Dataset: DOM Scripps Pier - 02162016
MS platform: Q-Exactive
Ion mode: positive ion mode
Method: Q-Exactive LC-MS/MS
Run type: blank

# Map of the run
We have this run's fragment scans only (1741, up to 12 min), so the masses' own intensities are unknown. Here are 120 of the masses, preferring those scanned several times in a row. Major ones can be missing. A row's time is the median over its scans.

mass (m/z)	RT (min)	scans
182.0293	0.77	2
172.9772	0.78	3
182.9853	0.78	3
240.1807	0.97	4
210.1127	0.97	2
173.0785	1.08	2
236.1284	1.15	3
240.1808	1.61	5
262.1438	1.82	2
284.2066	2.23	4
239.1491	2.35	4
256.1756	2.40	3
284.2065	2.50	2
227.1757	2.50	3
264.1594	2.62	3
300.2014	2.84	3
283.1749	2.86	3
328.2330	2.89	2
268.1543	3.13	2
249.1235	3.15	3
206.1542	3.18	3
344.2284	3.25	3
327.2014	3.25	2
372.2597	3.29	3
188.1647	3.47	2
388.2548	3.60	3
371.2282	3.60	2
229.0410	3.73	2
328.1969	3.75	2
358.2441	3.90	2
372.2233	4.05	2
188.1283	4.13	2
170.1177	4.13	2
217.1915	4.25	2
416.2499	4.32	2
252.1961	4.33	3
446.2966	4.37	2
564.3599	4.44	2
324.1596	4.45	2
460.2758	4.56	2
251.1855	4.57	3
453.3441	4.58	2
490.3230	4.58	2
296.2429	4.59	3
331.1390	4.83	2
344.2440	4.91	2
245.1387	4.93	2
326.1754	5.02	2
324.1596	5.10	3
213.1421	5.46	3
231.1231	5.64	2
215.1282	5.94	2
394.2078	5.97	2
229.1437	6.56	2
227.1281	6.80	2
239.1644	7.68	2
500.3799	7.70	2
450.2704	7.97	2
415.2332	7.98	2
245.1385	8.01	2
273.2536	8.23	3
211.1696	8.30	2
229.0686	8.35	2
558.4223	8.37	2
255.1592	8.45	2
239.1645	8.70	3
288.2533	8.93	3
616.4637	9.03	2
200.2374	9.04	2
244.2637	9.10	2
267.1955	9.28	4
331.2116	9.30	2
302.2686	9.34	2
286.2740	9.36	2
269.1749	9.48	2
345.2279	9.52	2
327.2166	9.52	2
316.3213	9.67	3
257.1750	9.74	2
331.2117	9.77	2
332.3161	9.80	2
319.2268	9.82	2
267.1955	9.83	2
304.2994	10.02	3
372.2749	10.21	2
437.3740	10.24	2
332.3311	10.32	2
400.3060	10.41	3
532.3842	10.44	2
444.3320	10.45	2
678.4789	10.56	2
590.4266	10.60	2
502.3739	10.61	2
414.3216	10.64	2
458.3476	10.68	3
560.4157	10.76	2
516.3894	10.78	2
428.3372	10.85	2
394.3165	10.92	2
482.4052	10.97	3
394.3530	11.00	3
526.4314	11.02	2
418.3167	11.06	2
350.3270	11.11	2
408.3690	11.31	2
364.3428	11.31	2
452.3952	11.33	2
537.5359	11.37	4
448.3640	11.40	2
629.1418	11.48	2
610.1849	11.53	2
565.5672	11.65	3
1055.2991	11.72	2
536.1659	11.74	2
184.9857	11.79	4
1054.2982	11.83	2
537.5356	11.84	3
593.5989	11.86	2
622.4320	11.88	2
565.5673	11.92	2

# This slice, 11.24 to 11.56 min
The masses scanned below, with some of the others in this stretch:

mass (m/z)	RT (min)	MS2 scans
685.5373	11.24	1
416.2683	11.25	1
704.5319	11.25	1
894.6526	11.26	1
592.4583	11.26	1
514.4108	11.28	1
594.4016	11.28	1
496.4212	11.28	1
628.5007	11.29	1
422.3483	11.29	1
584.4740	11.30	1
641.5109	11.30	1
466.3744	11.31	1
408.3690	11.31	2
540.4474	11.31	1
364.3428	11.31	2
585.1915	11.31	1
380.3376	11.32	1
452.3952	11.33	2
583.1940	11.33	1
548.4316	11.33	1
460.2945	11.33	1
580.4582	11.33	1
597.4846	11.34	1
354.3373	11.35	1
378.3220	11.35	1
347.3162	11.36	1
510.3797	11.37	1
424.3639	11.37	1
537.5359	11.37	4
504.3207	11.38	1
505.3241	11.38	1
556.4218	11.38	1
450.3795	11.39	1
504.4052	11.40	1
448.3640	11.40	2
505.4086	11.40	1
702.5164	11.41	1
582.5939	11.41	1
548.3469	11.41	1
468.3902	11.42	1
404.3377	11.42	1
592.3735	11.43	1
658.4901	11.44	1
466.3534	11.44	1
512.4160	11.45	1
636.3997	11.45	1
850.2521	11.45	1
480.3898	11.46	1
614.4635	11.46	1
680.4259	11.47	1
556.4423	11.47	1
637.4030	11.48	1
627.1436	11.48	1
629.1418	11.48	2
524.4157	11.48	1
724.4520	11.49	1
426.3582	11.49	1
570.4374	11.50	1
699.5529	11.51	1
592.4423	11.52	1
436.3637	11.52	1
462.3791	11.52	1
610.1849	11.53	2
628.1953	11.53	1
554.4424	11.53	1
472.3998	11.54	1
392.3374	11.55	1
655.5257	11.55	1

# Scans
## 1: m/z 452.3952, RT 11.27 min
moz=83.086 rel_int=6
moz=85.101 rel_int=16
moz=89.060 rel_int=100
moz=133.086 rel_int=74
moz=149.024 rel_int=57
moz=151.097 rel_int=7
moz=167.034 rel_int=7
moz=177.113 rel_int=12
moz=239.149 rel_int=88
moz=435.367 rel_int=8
[M+NH4]+ of C24H50O6; probably CCCCCCCCCCCCCCOCCOCCOCCOCCOCCO or a near isomer. Confidence 0.72. Class: Organooxygen compounds.
Peak formulas, by exact mass: 83.086: C6H11+ | 85.101: C6H13+ | 151.097: C6H15O4+ | 239.149: C10H23O6+ | 435.367: C24H51O6+

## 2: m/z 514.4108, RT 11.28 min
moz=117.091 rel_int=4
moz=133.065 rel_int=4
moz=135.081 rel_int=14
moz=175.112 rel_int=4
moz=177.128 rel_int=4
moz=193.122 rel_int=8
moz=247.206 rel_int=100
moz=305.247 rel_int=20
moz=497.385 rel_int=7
Ion C29H56NO6+, likely [M+NH4]+ of C29H52O6; structure open. Confidence 0.85.
Peak formulas, by exact mass: 135.081: C9H11O+ | 193.122: C12H17O2+ | 247.206: C17H27O+ | 497.385: C29H53O6+

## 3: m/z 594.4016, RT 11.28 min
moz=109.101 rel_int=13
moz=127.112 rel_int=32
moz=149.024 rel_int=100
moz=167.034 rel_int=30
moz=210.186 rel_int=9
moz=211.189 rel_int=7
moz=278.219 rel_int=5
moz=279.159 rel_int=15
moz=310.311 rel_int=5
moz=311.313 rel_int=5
Best ion formula, uncertain: C33H56NO8+. Confidence 0.57.
Peak formulas, by exact mass: 109.101: C8H13+ | 127.112: C8H15O+ | 149.024: C8H5O3+ | 167.034: C8H7O4+ | 210.186: C13H24NO+ | 279.159: C16H23O4+ | 310.311: C20H40NO+

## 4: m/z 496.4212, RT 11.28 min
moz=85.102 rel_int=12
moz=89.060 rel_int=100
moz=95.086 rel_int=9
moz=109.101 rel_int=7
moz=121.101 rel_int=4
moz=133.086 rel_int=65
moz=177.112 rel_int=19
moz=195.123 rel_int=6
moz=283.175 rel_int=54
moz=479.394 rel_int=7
Ion C26H58NO7+, likely [M+NH4]+ of C26H54O7; structure open. Confidence 0.89.
Peak formulas, by exact mass: 85.102: C6H13+ | 95.086: C7H11+ | 109.101: C8H13+ | 195.123: C8H19O5+ | 283.175: C12H27O7+ | 479.394: C26H55O7+

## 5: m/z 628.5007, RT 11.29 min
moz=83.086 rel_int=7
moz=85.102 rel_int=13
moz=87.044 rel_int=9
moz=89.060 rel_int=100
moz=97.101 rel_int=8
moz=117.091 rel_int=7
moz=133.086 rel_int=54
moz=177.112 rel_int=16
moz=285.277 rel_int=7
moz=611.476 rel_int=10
Tentatively CCCCCCCCCCCCCCOCCOCCOCCOCCOCCOCCOCCOCCOCCO or a related isomer (C32H66O10, [M+NH4]+). Confidence 0.68. Class: Organooxygen compounds.
Peak formulas, by exact mass: 83.086: C6H11+ | 85.102: C6H13+ | 87.044: C4H7O2+ | 89.060: C4H9O2+ | 97.101: C7H13+ | 117.091: C6H13O2+ | 133.086: C6H13O3+ | 177.112: C8H17O4+ | 611.476: C32H67O10+

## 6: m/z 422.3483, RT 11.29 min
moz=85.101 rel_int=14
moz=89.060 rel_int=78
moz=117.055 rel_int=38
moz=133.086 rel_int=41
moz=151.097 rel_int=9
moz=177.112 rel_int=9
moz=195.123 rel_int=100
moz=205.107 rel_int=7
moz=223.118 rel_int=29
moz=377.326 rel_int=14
Ion C22H48NO6+, likely [M+NH4]+ of C22H44O6; structure open. Confidence 0.93.
Peak formulas, by exact mass: 85.101: C6H13+ | 117.055: C5H9O3+ | 151.097: C6H15O4+ | 195.123: C8H19O5+ | 205.107: C9H17O5+ | 223.118: C9H19O6+ | 377.326: C21H45O5+

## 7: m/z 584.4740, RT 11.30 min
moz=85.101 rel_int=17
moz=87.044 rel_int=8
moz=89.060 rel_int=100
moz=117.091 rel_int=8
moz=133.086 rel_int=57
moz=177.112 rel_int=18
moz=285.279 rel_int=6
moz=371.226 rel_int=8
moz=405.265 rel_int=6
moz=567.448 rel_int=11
Tentatively CCCCCCCCCCCCCCOCCOCCOCCOCCOCCOCCOCCOCCO or a related isomer (C30H62O9, [M+NH4]+). Confidence 0.64. Class: Organooxygen compounds.
Peak formulas, by exact mass: 85.101: C6H13+ | 87.044: C4H7O2+ | 89.060: C4H9O2+ | 117.091: C6H13O2+ | 133.086: C6H13O3+ | 177.112: C8H17O4+ | 285.279: C18H37O2+ | 567.448: C30H63O9+

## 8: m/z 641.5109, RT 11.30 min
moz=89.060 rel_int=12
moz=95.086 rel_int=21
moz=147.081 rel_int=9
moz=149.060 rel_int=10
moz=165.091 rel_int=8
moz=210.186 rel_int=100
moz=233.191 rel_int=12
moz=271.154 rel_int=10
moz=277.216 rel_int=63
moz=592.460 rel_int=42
Candidate ion formulas, none certain: C36H69N2O7+ 0.62. If C36H69N2O7+: assigned ions: 592.460 C35H62NO6+, 277.216 C18H29O2+, 271.154 C14H23O5+, 233.191 C16H25O+, 210.186 C13H24NO+, 165.091 C10H13O2+, 149.060 C9H9O2+, 147.081 C10H11O+, 95.086 C7H11+.

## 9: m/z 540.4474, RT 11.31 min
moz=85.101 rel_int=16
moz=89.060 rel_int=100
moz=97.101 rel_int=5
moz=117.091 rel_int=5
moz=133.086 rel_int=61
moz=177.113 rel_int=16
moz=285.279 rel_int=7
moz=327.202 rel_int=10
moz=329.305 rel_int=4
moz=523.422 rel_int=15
Tentatively CCCCCCCCCCCCCCOCCOCCOCCOCCOCCOCCOCCO or a related isomer (C28H58O8, [M+NH4]+). Confidence 0.52. Class: Organooxygen compounds.
Peak formulas, by exact mass: 85.101: C6H13+ | 97.101: C7H13+ | 117.091: C6H13O2+ | 285.279: C18H37O2+ | 327.202: C14H31O8+ | 523.422: C28H59O8+

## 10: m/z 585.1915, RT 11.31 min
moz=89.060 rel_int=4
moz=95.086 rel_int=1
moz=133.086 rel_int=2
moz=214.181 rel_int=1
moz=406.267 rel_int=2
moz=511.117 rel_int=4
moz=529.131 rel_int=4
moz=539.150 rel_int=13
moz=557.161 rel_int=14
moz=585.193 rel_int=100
Mass differences fit C2H4 to 557.161, C2H6O to 539.150, C4H8 to 529.131. Small ions: 133.086 C6H13O3+, 95.086 C7H11+, 89.060 C4H9O2+.

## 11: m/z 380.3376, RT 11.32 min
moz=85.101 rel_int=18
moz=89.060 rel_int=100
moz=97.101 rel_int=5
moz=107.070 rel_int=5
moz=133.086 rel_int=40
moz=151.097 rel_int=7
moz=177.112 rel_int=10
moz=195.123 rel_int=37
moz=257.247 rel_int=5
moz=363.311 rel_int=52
[M+NH4]+ of C20H42O5; probably 3,6,9,12-Tetraoxatetracosan-1-ol, CCCCCCCCCCCCOCCOCCOCCOCCO or a near isomer. Confidence 0.83. Class: Organooxygen compounds.
Peak formulas, by exact mass: 85.101: C6H13+ | 97.101: C7H13+ | 107.070: C4H11O3+ | 151.097: C6H15O4+ | 195.123: C8H19O5+ | 363.311: C20H43O5+

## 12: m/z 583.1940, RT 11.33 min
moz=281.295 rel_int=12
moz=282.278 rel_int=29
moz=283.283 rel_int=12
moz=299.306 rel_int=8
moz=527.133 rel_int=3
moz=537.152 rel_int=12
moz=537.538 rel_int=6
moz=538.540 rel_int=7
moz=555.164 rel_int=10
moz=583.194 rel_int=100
Mass differences fit C2H4 to 555.164, C2H6O to 537.152, C4H8 to 527.133.

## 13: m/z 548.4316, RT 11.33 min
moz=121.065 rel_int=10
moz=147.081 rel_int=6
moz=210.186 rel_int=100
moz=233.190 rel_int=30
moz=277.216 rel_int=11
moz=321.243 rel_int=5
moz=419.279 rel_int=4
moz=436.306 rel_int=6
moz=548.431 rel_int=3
Best ion formula, uncertain: C33H58NO5+. Confidence 0.81.
Peak formulas, by exact mass: 121.065: C8H9O+ | 147.081: C10H11O+ | 210.186: C13H24NO+ | 233.190: C16H25O+ | 277.216: C18H29O2+ | 321.243: C20H33O3+ | 436.306: C25H42NO5+ | 548.431: precursor

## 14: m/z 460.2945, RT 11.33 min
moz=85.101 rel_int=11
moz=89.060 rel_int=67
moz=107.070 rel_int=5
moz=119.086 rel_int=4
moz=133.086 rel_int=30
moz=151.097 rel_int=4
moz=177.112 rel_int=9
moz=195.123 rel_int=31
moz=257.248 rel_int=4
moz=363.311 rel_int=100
[M+NH4]+ of C20H42O8S; probably CCCCCCCCCCCCOCCOCCOCCOCCOS(=O)(=O)O or a near isomer. Confidence 0.75.
Peak formulas, by exact mass: 85.101: C6H13+ | 89.060: C4H9O2+ | 107.070: C4H11O3+ | 133.086: C6H13O3+ | 151.097: C6H15O4+ | 177.112: C8H17O4+ | 195.123: C8H19O5+ | 257.248: C16H33O2+ | 363.311: C20H43O5+

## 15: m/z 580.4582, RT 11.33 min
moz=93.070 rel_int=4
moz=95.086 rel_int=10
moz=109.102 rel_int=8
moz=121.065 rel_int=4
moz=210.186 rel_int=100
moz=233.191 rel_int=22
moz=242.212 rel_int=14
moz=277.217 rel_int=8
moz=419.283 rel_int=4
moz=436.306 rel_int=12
Best ion formula, uncertain: C34H62NO6+. Confidence 0.81.
Peak formulas, by exact mass: 95.086: C7H11+ | 109.102: C8H13+ | 121.065: C8H9O+ | 210.186: C13H24NO+ | 233.191: C16H25O+ | 242.212: C14H28NO2+ | 277.217: C18H29O2+ | 436.306: C25H42NO5+

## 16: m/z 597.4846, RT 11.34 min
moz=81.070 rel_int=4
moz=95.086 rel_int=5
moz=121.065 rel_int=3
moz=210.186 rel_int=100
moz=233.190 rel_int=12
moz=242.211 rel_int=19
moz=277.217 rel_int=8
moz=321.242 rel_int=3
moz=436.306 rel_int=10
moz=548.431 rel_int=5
Best ion formula, uncertain: C34H65N2O6+. Another ion of the same compound would help confirm this. Confidence 0.76.
Peak formulas, by exact mass: 95.086: C7H11+ | 210.186: C13H24NO+ | 233.190: C16H25O+ | 242.211: C14H28NO2+ | 277.217: C18H29O2+ | 548.431: C33H58NO5+

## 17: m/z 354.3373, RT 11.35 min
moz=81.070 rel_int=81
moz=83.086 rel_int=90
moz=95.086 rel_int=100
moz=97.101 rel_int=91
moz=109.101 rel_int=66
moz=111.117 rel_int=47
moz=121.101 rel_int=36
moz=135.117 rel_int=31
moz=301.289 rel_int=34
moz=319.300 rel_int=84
Composition C22H44NO2+; not identified further. Confidence 0.96.
Peak formulas, by exact mass: 81.070: C6H9+ | 83.086: C6H11+ | 95.086: C7H11+ | 97.101: C7H13+ | 109.101: C8H13+ | 111.117: C8H15+ | 121.101: C9H13+ | 135.117: C10H15+ | 301.289: C22H37+ | 319.300: C22H39O+

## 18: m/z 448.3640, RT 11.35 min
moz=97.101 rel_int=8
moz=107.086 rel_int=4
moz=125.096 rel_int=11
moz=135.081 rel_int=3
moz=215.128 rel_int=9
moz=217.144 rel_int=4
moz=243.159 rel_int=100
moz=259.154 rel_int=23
Ion C24H50NO6+, likely [M+NH4]+ of C24H46O6; structure open. This scan alone may not settle the call. Confidence 0.71.
Peak formulas, by exact mass: 97.101: C7H13+ | 125.096: C8H13O+ | 215.128: C11H19O4+ | 217.144: C11H21O4+ | 243.159: C13H23O4+

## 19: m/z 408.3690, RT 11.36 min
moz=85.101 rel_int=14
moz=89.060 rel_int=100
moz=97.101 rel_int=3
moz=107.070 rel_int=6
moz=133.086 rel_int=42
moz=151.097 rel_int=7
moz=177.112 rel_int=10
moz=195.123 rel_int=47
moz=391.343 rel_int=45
Tentatively 2-[2-[2-(2-tetradecoxyethoxy)ethoxy]ethoxy]ethanol, CCCCCCCCCCCCCCOCCOCCOCCOCCO or a related isomer (C22H46O5, [M+NH4]+). Confidence 0.69. Class: Organooxygen compounds.
Peak formulas, by exact mass: 85.101: C6H13+ | 107.070: C4H11O3+ | 151.097: C6H15O4+ | 195.123: C8H19O5+ | 391.343: C22H47O5+

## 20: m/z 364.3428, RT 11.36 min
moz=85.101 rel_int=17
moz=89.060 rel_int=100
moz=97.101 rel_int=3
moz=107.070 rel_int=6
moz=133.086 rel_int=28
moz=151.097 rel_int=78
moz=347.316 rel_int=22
Tentatively 2-[2-(2-tetradecoxyethoxy)ethoxy]ethanol, CCCCCCCCCCCCCCOCCOCCOCCO or a related isomer (C20H42O4, [M+NH4]+). Confidence 0.61. Class: Organooxygen compounds.
Peak formulas, by exact mass: 85.101: C6H13+ | 107.070: C4H11O3+ | 151.097: C6H15O4+ | 347.316: C20H43O4+

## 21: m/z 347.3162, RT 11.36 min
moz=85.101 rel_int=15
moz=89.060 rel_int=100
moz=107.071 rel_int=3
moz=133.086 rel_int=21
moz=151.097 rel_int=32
Appears at about the same time as scan 20, and together they fit one molecule, C20H42O4, as [M+NH4]+ there and [M+H]+ here. That would make the ion C20H43O4+.
Peak formulas, by exact mass: 85.101: C6H13+ | 151.097: C6H15O4+

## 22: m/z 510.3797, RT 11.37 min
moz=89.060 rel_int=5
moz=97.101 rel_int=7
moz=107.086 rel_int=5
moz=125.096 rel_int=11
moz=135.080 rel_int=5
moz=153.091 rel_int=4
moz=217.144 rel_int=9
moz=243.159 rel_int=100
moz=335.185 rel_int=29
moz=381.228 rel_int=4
Best ion formula, uncertain: C29H52NO6+. Confidence 0.51.
Peak formulas, by exact mass: 97.101: C7H13+ | 107.086: C8H11+ | 125.096: C8H13O+ | 135.080: C9H11O+ | 217.144: C11H21O4+ | 243.159: C13H23O4+ | 381.228: C21H33O6+

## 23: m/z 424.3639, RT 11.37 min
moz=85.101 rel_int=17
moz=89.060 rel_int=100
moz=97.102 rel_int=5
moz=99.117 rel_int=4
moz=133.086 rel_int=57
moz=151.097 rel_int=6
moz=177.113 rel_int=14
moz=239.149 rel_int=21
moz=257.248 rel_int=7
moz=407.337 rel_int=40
[M+NH4]+ of C22H46O6; probably Laureth-5, CCCCCCCCCCCCOCCOCCOCCOCCOCCO or a near isomer. Confidence 0.82. Class: Organooxygen compounds.
Peak formulas, by exact mass: 85.101: C6H13+ | 97.102: C7H13+ | 151.097: C6H15O4+ | 239.149: C10H23O6+ | 407.337: C22H47O6+

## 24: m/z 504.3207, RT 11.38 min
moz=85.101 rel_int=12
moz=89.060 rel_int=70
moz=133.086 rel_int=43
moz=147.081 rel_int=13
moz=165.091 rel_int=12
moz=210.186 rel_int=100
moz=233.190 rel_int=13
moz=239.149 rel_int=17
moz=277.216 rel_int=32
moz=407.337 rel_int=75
Composition C22H50NO9S+; not identified further. Confidence 0.98. Class: Organic sulfuric acids and derivatives.
Peak formulas, by exact mass: 85.101: C6H13+ | 89.060: C4H9O2+ | 133.086: C6H13O3+ | 147.081: C10H11O+ | 165.091: C10H13O2+ | 210.186: C13H24NO+ | 233.190: C16H25O+ | 239.149: C10H23O6+ | 277.216: C18H29O2+ | 407.337: C22H47O6+

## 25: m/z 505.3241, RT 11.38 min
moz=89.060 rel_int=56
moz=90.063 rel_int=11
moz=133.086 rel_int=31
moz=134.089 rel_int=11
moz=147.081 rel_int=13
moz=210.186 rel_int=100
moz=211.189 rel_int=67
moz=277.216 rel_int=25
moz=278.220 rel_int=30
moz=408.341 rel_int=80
Composition C22H50NO9S+; not identified further. Confidence 0.91. Class: Organic sulfuric acids and derivatives. What was isolated is the M+1 isotope of that ion.

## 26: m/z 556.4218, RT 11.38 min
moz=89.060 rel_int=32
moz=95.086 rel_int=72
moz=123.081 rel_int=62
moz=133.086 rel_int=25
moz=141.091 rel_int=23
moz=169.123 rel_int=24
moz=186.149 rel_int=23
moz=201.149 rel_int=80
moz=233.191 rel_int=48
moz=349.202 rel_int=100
Candidate ion formulas, none certain: C31H58NO7+ 0.65. If C31H58NO7+: fragment formulas: 233.191 C16H25O+, 201.149 C11H21O3+, 186.149 C10H20NO2+, 169.123 C10H17O2+, 141.091 C8H13O2+, 123.081 C8H11O+, 95.086 C7H11+.

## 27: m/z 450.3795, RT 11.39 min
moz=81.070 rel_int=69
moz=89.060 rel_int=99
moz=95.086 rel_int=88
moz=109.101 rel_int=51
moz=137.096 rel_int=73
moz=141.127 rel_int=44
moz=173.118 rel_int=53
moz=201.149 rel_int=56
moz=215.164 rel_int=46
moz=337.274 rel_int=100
Best ion formula, uncertain: C24H52NO6+. Confidence 0.68.
Peak formulas, by exact mass: 81.070: C6H9+ | 95.086: C7H11+ | 109.101: C8H13+ | 137.096: C9H13O+ | 141.127: C9H17O+ | 173.118: C9H17O3+ | 201.149: C11H21O3+ | 215.164: C12H23O3+ | 337.274: C21H37O3+

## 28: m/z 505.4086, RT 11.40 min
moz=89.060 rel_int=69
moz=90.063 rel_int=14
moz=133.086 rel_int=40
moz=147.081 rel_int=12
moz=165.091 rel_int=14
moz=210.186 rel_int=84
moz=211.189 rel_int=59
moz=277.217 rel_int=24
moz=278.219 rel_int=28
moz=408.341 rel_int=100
Small ions: 133.086 C6H13O3+, 89.060 C4H9O2+.

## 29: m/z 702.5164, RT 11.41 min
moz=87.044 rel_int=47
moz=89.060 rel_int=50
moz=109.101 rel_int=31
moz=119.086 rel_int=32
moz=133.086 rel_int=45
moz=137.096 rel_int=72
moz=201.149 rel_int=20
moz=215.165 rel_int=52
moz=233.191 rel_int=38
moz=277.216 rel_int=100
Candidate ion formulas, none certain: C38H72NO10+ 0.79. If C38H72NO10+: peaks explained: 277.216 C18H29O2+, 233.191 C16H25O+, 215.165 C12H23O3+, 201.149 C11H21O3+, 137.096 C9H13O+, 119.086 C9H11+, 109.101 C8H13+, 87.044 C4H7O2+.

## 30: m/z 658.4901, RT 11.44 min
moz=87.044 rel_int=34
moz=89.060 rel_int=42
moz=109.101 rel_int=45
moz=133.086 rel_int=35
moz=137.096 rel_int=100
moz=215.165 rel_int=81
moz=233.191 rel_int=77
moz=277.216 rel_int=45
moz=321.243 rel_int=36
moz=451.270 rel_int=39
Candidate ion formulas, none certain: C36H68NO9+ 0.62. Top candidate: [M+NH4]+ of C36H64O9. If C36H68NO9+: fragment formulas: 321.243 C20H33O3+, 277.216 C18H29O2+, 233.191 C16H25O+, 215.165 C12H23O3+, 137.096 C9H13O+, 109.101 C8H13+, 87.044 C4H7O2+.

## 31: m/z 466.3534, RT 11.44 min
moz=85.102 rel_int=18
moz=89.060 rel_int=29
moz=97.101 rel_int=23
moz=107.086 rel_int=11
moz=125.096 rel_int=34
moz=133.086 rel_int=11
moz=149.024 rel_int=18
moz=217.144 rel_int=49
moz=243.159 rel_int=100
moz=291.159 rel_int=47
Ion C27H48NO5+, likely [M+NH4]+ of C27H44O5; structure open. Confidence 0.98.
Chance of each structure for C27H44O5 [M+NH4]+: CCOC(=O)CCCCCCCC(=O)OCCOc1ccc(C(C)(C)CC(C)(C)C)cc1 (in silico), p=0.10 | other, p=0.90
Peak formulas, by exact mass: 85.102: C6H13+ | 97.101: C7H13+ | 107.086: C8H11+ | 125.096: C8H13O+ | 149.024: C8H5O3+ | 217.144: C11H21O4+ | 243.159: C13H23O4+

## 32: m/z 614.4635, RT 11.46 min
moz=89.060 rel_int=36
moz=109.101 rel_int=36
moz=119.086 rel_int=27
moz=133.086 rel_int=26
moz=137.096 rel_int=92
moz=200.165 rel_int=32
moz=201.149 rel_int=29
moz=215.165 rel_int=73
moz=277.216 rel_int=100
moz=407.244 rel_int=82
Composition C34H64NO8+; not identified further. Confidence 0.96.
Peak formulas, by exact mass: 109.101: C8H13+ | 119.086: C9H11+ | 137.096: C9H13O+ | 200.165: C11H22NO2+ | 201.149: C11H21O3+ | 215.165: C12H23O3+ | 277.216: C18H29O2+

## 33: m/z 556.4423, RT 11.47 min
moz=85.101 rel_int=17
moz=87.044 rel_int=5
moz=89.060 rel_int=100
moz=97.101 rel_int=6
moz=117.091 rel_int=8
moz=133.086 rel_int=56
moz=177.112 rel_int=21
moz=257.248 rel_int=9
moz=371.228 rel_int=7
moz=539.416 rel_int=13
Composition C28H62NO9+; not identified further. Confidence 1.00.
Peak formulas, by exact mass: 85.101: C6H13+ | 87.044: C4H7O2+ | 89.060: C4H9O2+ | 97.101: C7H13+ | 117.091: C6H13O2+ | 133.086: C6H13O3+ | 177.112: C8H17O4+ | 257.248: C16H33O2+ | 371.228: C16H35O9+ | 539.416: C28H59O9+

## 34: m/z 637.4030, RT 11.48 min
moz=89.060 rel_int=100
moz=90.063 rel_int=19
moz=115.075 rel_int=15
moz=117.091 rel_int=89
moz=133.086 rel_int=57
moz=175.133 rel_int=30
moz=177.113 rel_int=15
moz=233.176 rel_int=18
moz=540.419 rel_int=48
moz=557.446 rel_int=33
Tentatively CCCCCCCCCCCCOCCOCCOCCOCCOCCOCCOCCOCCOS(=O)(=O)O or a related isomer (C28H58O12S, [M+NH4]+). Confidence 0.64. Class: Organic sulfuric acids and derivatives. What was isolated is the M+1 isotope of that ion.

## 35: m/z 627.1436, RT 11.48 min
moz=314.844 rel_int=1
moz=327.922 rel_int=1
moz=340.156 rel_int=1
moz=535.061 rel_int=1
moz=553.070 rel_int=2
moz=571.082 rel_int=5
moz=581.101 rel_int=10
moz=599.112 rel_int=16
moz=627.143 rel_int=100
Mass differences fit C2H4 to 599.112, C2H6O to 581.101, C4H8 to 571.082. Candidate ion formulas, none certain: C25H31N4O11S2+ 0.15.

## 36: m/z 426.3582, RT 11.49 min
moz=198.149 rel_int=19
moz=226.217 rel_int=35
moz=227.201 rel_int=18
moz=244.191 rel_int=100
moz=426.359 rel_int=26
Composition C25H48NO4+; not identified further. Confidence 0.91.
Peak formulas, by exact mass: 198.149: C11H20NO2+ | 226.217: C14H28NO+ | 227.201: C14H27O2+ | 244.191: C13H26NO3+ | 426.359: precursor

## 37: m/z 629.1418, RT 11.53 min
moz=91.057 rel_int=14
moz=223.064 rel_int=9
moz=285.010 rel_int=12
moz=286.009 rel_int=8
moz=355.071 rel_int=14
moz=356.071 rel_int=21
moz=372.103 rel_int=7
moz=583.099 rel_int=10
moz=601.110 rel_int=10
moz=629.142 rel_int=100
Mass differences fit C2H4 to 601.110, C2H6O to 583.099.

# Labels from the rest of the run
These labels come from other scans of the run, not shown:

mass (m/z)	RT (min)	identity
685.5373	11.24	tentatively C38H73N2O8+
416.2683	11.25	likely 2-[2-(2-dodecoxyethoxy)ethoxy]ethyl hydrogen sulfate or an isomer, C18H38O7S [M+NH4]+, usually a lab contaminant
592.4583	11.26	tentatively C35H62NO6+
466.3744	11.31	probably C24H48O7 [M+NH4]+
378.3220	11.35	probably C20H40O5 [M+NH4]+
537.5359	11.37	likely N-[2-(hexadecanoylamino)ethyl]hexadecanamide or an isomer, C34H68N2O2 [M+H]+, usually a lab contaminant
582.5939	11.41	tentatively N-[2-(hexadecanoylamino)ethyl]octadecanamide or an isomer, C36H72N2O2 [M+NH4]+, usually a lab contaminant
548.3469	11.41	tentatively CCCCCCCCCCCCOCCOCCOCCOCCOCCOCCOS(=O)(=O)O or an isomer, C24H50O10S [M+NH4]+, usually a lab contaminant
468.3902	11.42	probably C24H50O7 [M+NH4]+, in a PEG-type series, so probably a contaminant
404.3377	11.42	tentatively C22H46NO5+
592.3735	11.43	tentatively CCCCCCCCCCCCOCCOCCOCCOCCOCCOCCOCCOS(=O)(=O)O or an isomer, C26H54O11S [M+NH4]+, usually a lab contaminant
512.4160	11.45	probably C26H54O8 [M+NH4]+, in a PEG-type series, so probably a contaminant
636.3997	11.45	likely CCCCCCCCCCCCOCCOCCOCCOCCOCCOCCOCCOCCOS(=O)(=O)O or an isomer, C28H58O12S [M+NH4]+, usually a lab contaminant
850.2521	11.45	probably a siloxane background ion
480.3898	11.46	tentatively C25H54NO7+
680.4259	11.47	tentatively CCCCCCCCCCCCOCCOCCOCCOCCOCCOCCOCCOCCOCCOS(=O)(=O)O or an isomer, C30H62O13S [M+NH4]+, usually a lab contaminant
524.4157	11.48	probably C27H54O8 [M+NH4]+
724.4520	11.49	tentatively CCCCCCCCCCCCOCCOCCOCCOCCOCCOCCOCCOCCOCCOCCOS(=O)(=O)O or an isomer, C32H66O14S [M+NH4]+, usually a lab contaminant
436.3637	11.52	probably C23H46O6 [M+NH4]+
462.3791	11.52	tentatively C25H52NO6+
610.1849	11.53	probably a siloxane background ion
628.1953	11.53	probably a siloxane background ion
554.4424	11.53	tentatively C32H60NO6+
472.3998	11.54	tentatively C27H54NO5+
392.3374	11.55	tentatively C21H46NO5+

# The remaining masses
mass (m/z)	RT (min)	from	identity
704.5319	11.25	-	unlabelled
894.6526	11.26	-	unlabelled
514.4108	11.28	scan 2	probably C29H52O6 [M+NH4]+
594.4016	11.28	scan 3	tentatively C33H56NO8+
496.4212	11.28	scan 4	probably C26H54O7 [M+NH4]+, in a PEG-type series, so probably a contaminant
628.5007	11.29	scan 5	tentatively CCCCCCCCCCCCCCOCCOCCOCCOCCOCCOCCOCCOCCOCCO or an isomer, C32H66O10 [M+NH4]+, usually a lab contaminant
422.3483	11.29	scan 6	probably C22H44O6 [M+NH4]+
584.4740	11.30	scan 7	tentatively CCCCCCCCCCCCCCOCCOCCOCCOCCOCCOCCOCCOCCO or an isomer, C30H62O9 [M+NH4]+, usually a lab contaminant
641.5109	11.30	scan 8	unlabelled
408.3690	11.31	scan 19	tentatively 2-[2-[2-(2-tetradecoxyethoxy)ethoxy]ethoxy]ethanol or an isomer, C22H46O5 [M+NH4]+, usually a lab contaminant
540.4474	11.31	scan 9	tentatively CCCCCCCCCCCCCCOCCOCCOCCOCCOCCOCCOCCO or an isomer, C28H58O8 [M+NH4]+, usually a lab contaminant
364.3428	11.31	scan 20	tentatively 2-[2-(2-tetradecoxyethoxy)ethoxy]ethanol or an isomer, C20H42O4 [M+NH4]+, usually a lab contaminant
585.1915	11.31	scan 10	unlabelled
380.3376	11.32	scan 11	likely 3,6,9,12-Tetraoxatetracosan-1-ol or an isomer, C20H42O5 [M+NH4]+, usually a lab contaminant
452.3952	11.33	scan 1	likely CCCCCCCCCCCCCCOCCOCCOCCOCCOCCO or an isomer, C24H50O6 [M+NH4]+, usually a lab contaminant
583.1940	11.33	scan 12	unlabelled
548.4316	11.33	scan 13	tentatively C33H58NO5+
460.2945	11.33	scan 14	likely CCCCCCCCCCCCOCCOCCOCCOCCOS(=O)(=O)O or an isomer, C20H42O8S [M+NH4]+, usually a lab contaminant
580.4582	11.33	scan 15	tentatively C34H62NO6+
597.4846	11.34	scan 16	tentatively C34H65N2O6+
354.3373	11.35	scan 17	C22H44NO2+
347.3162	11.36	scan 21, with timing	probably [M+H]+ of the molecule that gives 364.3428 (tentatively 2-[2-(2-tetradecoxyethoxy)ethoxy]ethanol or an isomer), usually a lab contaminant
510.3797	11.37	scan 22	tentatively C29H52NO6+
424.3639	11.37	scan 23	likely Laureth-5 or an isomer, C22H46O6 [M+NH4]+, usually a lab contaminant
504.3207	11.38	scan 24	C22H50NO9S+, in a PEG-type series, so probably a contaminant
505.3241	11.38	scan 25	perhaps an isotope peak of C22H50NO9S+
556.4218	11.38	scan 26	unlabelled
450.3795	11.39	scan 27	tentatively C24H52NO6+
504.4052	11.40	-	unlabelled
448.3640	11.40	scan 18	probably C24H46O6 [M+NH4]+
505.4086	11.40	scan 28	unlabelled
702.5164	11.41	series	likely a PEG-type polymer or detergent, one of a series with steps of C2H4O
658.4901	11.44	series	likely a PEG-type polymer or detergent, one of a series with steps of C2H4O
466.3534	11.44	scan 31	probably C27H44O5 [M+NH4]+
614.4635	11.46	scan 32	C34H64NO8+, in a PEG-type series, so probably a contaminant
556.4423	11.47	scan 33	C28H62NO9+, in a PEG-type series, so probably a contaminant
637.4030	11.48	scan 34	perhaps an isotope peak of C28H62NO12S+
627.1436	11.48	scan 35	unlabelled
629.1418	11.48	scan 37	unlabelled
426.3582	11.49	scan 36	C25H48NO4+
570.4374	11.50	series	likely a PEG-type polymer or detergent, one of a series with steps of C2H4O
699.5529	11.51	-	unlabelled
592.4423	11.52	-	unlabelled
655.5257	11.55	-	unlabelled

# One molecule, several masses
- At 11.31 min, 2 masses probably come from one molecule, tentatively 2-[2-(2-tetradecoxyethoxy)ethoxy]ethanol or an isomer (C20H42O4), usually a lab contaminant: 364.3428 [M+NH4]+ and 347.3162 [M+H]+.